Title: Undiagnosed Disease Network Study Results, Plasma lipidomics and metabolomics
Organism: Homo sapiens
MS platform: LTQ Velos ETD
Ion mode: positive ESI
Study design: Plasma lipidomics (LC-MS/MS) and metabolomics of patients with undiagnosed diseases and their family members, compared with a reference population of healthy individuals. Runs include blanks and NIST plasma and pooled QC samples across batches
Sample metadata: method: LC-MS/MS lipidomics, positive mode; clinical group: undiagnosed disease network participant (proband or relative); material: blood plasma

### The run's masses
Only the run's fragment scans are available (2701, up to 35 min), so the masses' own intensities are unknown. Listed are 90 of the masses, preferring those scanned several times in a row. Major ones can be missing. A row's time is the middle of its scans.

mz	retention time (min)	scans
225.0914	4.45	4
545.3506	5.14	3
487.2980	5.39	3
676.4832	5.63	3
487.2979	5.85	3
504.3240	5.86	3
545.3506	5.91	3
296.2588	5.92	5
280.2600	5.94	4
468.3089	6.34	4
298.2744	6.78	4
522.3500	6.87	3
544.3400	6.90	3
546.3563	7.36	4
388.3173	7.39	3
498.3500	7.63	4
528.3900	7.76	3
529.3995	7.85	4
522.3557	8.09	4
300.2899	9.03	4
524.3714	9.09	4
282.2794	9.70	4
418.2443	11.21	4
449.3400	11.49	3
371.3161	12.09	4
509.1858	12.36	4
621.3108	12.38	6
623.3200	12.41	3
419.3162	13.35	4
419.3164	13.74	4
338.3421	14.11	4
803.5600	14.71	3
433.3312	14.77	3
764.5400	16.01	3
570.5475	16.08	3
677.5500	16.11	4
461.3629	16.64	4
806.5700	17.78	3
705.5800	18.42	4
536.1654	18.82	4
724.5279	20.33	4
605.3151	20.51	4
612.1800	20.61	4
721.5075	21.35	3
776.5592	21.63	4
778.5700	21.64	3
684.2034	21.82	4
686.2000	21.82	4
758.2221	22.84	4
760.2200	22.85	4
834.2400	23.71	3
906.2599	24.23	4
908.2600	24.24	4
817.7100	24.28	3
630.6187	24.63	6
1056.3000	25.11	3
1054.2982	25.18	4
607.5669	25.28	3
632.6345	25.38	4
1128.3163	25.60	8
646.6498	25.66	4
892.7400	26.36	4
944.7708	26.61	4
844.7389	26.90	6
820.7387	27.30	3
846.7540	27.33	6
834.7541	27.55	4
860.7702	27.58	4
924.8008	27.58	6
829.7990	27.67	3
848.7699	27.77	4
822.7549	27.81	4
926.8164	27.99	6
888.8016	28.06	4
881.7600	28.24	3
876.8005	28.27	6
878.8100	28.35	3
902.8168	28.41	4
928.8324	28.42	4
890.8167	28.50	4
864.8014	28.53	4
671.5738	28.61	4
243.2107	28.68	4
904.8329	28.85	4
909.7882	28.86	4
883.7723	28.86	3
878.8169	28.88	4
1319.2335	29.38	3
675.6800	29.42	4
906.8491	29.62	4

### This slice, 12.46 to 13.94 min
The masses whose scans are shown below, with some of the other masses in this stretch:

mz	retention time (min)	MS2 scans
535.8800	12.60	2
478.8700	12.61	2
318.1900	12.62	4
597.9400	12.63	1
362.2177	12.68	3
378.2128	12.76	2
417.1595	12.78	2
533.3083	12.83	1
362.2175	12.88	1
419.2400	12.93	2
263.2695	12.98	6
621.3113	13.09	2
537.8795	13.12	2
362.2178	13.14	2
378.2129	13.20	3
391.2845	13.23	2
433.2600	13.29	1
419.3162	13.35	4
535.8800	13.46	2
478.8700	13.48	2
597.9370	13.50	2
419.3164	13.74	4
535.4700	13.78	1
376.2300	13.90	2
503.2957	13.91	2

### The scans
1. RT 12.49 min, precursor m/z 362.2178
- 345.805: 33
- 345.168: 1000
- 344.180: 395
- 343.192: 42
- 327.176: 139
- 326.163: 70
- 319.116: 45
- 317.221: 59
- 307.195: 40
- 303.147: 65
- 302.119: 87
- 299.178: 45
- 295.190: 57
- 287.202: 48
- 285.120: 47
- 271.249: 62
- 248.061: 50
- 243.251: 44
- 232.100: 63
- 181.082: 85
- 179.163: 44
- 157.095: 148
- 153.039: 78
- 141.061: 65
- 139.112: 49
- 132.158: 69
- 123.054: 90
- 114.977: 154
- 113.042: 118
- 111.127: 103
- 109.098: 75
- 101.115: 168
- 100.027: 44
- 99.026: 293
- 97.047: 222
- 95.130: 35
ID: Best ion formula, uncertain: C17H32NO7+. This scan alone may not settle the call.

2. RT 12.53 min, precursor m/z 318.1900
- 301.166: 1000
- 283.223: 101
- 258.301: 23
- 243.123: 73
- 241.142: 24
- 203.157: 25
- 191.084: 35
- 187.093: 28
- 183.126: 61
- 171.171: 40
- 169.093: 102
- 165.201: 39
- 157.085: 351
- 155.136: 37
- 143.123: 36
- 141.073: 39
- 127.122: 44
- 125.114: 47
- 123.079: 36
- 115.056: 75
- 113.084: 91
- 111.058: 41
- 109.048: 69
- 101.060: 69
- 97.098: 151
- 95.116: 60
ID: The ion is C15H28NO6+. This scan alone may not settle the call.

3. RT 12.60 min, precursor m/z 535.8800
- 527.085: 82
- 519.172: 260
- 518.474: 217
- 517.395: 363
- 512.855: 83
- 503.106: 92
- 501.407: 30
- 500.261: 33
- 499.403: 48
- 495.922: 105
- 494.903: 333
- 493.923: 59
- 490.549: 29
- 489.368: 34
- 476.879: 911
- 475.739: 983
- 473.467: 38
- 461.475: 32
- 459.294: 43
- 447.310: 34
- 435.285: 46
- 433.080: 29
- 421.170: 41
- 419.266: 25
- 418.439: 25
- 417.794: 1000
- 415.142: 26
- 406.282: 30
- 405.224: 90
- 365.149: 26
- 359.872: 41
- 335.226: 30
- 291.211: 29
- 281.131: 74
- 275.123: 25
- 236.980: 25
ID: Reads as inorganic or metal-containing ion. This scan alone may not settle the call. Confidence 0.78.

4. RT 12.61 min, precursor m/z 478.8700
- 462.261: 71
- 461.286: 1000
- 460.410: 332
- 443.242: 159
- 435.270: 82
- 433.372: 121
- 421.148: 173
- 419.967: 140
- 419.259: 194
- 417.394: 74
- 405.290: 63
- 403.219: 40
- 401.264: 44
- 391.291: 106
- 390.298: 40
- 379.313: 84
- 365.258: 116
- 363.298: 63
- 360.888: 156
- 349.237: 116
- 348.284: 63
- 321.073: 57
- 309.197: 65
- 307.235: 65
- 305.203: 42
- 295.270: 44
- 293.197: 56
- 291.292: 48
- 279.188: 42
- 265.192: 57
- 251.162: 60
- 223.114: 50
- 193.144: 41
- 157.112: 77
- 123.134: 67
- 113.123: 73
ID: Reads as inorganic or metal-containing ion. This scan alone may not settle the call. Confidence 0.78.

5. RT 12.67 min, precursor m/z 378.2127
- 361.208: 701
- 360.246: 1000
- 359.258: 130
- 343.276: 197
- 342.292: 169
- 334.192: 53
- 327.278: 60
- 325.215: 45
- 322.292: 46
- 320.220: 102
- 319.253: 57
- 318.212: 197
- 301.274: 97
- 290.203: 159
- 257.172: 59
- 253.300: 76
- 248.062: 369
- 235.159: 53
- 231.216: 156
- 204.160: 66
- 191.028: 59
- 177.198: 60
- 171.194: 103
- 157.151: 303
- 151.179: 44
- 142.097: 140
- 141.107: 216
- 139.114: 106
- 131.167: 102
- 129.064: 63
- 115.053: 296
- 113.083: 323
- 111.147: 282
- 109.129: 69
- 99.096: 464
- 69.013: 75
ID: Best ion formula, uncertain: C17H32NO8+. This scan alone may not settle the call.

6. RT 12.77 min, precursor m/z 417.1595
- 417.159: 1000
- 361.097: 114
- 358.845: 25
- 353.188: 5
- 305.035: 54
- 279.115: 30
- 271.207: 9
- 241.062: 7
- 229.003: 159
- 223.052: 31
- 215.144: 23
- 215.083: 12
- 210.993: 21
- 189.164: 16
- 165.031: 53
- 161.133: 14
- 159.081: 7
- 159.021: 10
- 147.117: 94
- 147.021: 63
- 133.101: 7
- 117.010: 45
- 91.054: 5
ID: Ion C19H31O6P2+, likely [M+H]+ of C19H30O6P2; structure open. Confidence 0.81.
Chance of each structure for C19H30O6P2 [M+H]+: CC(C)(C)c1ccc(OP2OCC3(COP(O)OC3)CO2)c(C(C)(C)C)c1 55%; other 45%
Fragment ions: m/z 133.101 C10H13+; m/z 147.021 C5H8O3P+; m/z 147.117 C11H15+; m/z 159.021 C6H8O3P+; m/z 159.081 C11H11O+; m/z 161.133 C12H17+; m/z 189.164 C14H21+; m/z 210.993 C5H9O5P2+; m/z 215.083 C10H16O3P+; m/z 215.144 C15H19O+; m/z 223.052 C11H12O3P+; m/z 229.003 C5H11O6P2+; m/z 279.115 C15H20O3P+; m/z 305.035 C11H15O6P2+; m/z 361.097 C15H23O6P2+ loss of C4H8; m/z 417.159 C19H31O6P2+ precursor

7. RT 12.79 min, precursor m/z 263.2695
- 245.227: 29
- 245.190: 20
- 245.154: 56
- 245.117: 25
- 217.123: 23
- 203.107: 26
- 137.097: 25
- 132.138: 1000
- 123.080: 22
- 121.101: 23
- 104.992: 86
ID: Best ion formula, uncertain: C14H35N2O2+. Confidence 0.74.
Fragment ions: m/z 132.138 C7H18NO+

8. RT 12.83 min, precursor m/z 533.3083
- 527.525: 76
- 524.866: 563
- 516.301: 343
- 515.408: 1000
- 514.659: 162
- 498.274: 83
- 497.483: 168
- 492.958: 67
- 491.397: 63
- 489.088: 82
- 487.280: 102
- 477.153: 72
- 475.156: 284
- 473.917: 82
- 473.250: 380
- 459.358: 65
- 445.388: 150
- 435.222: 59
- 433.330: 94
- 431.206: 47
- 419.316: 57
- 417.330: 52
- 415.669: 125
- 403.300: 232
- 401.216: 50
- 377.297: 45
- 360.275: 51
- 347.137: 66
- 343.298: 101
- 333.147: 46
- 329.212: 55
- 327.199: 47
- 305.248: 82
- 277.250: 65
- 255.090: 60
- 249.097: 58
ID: Best ion formula, uncertain: C30H45O8+. This scan alone may not settle the call.

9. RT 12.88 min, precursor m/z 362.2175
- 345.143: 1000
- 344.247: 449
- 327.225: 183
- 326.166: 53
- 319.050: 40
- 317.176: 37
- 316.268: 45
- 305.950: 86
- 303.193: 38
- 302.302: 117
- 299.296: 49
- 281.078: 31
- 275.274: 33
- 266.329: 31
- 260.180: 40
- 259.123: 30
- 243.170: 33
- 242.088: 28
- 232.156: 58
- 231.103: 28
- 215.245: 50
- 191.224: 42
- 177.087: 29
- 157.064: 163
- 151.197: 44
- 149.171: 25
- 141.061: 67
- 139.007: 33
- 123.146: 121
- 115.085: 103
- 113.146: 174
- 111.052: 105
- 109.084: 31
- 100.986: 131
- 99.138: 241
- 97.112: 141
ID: The ion is C17H32NO7+. This scan alone may not settle the call.

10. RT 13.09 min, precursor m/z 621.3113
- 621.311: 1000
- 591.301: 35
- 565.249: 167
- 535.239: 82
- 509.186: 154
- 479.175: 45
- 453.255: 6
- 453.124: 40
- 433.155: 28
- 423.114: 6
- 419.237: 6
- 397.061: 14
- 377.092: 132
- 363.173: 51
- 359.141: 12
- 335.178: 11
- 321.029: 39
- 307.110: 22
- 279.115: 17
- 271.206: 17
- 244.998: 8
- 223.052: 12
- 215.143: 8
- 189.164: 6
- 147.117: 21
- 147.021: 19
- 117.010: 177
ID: Ion C33H51O7P2+, likely [M+H]+ of C33H50O7P2; structure open. This scan alone may not settle the call. Confidence 0.86.
Chance of each structure for C33H50O7P2 [M+H]+: CC(C)(C)c1ccc(OP2OCC3(CO2)COP(=O)(Oc2ccc(C(C)(C)C)cc2C(C)(C)C)OC3)c(C(C)(C)C)c1 29%; CC(C)(C)c1ccc(OP2(=O)OCC3(CO2)COP(=O)(c2ccc(C(C)(C)C)cc2C(C)(C)C)OC3)c(C(C)(C)C)c1 (in silico) 3%; other 68%
Fragment ions: m/z 147.021 C5H8O3P+; m/z 147.117 C11H15+; m/z 215.143 C15H19O+; m/z 223.052 C11H12O3P+; m/z 244.998 C5H11O7P2+; m/z 271.206 C19H27O+; m/z 279.115 C15H20O3P+; m/z 307.110 C16H20O4P+; m/z 321.029 C11H15O7P2+; m/z 335.178 C19H28O3P+; m/z 359.141 C20H24O4P+; m/z 363.173 C20H28O4P+; m/z 377.092 C15H23O7P2+; m/z 397.061 C17H19O7P2+; m/z 433.155 C19H31O7P2+; m/z 453.124 C21H27O7P2+; m/z 479.175 C24H33O6P2+; m/z 509.186 C25H35O7P2+; m/z 535.239 C28H41O6P2+ loss of C5H10O; m/z 565.249 C29H43O7P2+ loss of C4H8; m/z 591.301 C32H49O6P2+ loss of CH2O; m/z 621.311 C33H51O7P2+ precursor

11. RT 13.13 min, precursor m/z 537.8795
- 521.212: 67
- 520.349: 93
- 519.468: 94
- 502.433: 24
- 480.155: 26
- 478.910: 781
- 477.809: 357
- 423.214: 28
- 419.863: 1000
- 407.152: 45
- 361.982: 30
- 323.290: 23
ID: Reads as inorganic or metal-containing ion. This scan alone may not settle the call. Confidence 0.78.

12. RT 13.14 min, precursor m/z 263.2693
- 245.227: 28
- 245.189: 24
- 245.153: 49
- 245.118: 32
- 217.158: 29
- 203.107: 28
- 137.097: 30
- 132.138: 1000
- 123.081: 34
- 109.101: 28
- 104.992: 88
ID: Best ion formula, uncertain: C14H35N2O2+. Confidence 0.74.
Fragment ions: m/z 132.138 C7H18NO+

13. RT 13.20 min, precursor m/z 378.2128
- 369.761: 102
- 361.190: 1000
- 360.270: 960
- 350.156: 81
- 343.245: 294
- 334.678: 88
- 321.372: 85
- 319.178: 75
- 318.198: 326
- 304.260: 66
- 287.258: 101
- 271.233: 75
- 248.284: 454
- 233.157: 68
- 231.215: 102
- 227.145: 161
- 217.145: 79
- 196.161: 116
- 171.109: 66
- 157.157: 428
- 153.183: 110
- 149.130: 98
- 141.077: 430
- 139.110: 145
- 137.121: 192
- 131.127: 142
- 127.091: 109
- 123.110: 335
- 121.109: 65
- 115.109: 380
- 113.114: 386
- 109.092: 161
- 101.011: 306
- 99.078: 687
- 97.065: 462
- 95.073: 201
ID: Best ion formula, uncertain: C17H32NO8+. This scan alone may not settle the call.

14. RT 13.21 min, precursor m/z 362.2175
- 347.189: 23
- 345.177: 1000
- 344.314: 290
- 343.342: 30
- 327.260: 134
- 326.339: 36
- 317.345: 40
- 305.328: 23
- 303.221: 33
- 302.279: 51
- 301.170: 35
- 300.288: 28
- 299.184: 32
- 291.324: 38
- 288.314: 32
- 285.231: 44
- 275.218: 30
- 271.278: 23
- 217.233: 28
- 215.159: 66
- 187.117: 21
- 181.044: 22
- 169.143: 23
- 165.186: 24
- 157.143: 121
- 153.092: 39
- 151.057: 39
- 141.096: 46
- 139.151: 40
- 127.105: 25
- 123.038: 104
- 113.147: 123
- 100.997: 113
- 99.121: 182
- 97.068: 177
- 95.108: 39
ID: The ion is C17H32NO7+. This scan alone may not settle the call.

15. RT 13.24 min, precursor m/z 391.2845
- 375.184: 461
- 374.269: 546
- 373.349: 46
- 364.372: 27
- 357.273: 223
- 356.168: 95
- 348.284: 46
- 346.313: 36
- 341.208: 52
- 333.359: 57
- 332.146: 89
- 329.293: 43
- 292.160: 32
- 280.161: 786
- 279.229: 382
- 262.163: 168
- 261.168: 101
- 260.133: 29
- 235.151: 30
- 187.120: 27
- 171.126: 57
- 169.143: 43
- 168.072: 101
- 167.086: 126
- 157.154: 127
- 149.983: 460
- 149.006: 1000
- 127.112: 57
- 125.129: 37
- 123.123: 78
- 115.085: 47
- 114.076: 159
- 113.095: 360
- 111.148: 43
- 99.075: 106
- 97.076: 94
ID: Best ion formula, uncertain: C24H39O4+. Some main peaks are unassigned, so the spectrum may be mixed.

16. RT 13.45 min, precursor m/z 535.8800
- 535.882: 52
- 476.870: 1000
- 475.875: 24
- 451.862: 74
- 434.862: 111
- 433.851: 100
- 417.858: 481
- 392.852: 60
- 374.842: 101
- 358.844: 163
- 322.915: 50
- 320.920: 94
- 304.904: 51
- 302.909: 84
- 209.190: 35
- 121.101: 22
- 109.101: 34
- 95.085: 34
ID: Reads as inorganic or metal-containing ion. Confidence 0.80.

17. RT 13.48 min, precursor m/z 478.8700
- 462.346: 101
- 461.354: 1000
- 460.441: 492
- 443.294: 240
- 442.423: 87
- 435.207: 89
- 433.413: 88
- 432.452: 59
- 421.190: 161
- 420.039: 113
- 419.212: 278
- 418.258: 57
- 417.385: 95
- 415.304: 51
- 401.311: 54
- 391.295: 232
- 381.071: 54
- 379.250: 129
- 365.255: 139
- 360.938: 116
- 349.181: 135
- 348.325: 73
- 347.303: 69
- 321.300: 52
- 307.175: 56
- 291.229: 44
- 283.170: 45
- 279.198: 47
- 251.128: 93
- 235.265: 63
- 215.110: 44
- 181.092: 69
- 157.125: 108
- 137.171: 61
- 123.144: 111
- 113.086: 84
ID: Reads as inorganic or metal-containing ion. This scan alone may not settle the call. Confidence 0.78.

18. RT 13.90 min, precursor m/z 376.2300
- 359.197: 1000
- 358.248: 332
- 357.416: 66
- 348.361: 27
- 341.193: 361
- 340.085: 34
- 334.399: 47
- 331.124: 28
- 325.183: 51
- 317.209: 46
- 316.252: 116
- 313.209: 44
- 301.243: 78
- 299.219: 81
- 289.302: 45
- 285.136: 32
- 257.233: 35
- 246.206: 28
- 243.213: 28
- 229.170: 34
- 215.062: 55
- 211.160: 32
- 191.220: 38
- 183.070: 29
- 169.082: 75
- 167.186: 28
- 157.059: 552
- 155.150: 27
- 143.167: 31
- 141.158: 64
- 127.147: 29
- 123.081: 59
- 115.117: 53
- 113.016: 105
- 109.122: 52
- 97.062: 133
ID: Neutral losses: H2O + NH3 to 341.193. Fragments with one fitting formula: 123.081 C8H11O+.

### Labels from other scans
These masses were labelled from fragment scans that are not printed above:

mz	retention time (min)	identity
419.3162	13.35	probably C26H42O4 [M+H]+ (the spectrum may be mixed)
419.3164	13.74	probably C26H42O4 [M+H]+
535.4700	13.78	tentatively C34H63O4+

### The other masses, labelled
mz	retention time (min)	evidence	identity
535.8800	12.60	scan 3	probably an inorganic or metal-containing ion
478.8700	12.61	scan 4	probably an inorganic or metal-containing ion
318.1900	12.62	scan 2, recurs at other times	probably C15H28NO6+ (perhaps background, or a peak's tail)
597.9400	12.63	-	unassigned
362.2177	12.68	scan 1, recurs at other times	tentatively C17H32NO7+ (perhaps background, or a peak's tail)
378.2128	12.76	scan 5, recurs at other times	tentatively C17H32NO8+ (perhaps background, or a peak's tail)
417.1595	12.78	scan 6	probably C19H30O6P2 [M+H]+
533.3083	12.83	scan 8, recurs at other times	tentatively C30H45O8+ (perhaps background, or a peak's tail)
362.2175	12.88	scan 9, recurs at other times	probably C17H32NO7+ (perhaps background, or a peak's tail)
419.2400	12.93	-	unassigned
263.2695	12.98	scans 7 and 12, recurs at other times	tentatively C14H35N2O2+ (perhaps background, or a peak's tail)
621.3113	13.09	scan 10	probably C33H50O7P2 [M+H]+
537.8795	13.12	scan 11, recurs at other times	probably an inorganic or metal-containing ion (perhaps background, or a peak's tail)
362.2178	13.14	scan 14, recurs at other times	probably C17H32NO7+ (perhaps background, or a peak's tail)
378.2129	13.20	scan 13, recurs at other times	tentatively C17H32NO8+ (perhaps background, or a peak's tail)
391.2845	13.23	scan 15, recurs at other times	tentatively C24H39O4+ (the spectrum may be mixed) (perhaps background, or a peak's tail)
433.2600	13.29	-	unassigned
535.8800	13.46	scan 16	probably an inorganic or metal-containing ion
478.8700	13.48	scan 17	probably an inorganic or metal-containing ion
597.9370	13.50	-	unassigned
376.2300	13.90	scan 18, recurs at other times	unassigned (perhaps background, or a peak's tail)
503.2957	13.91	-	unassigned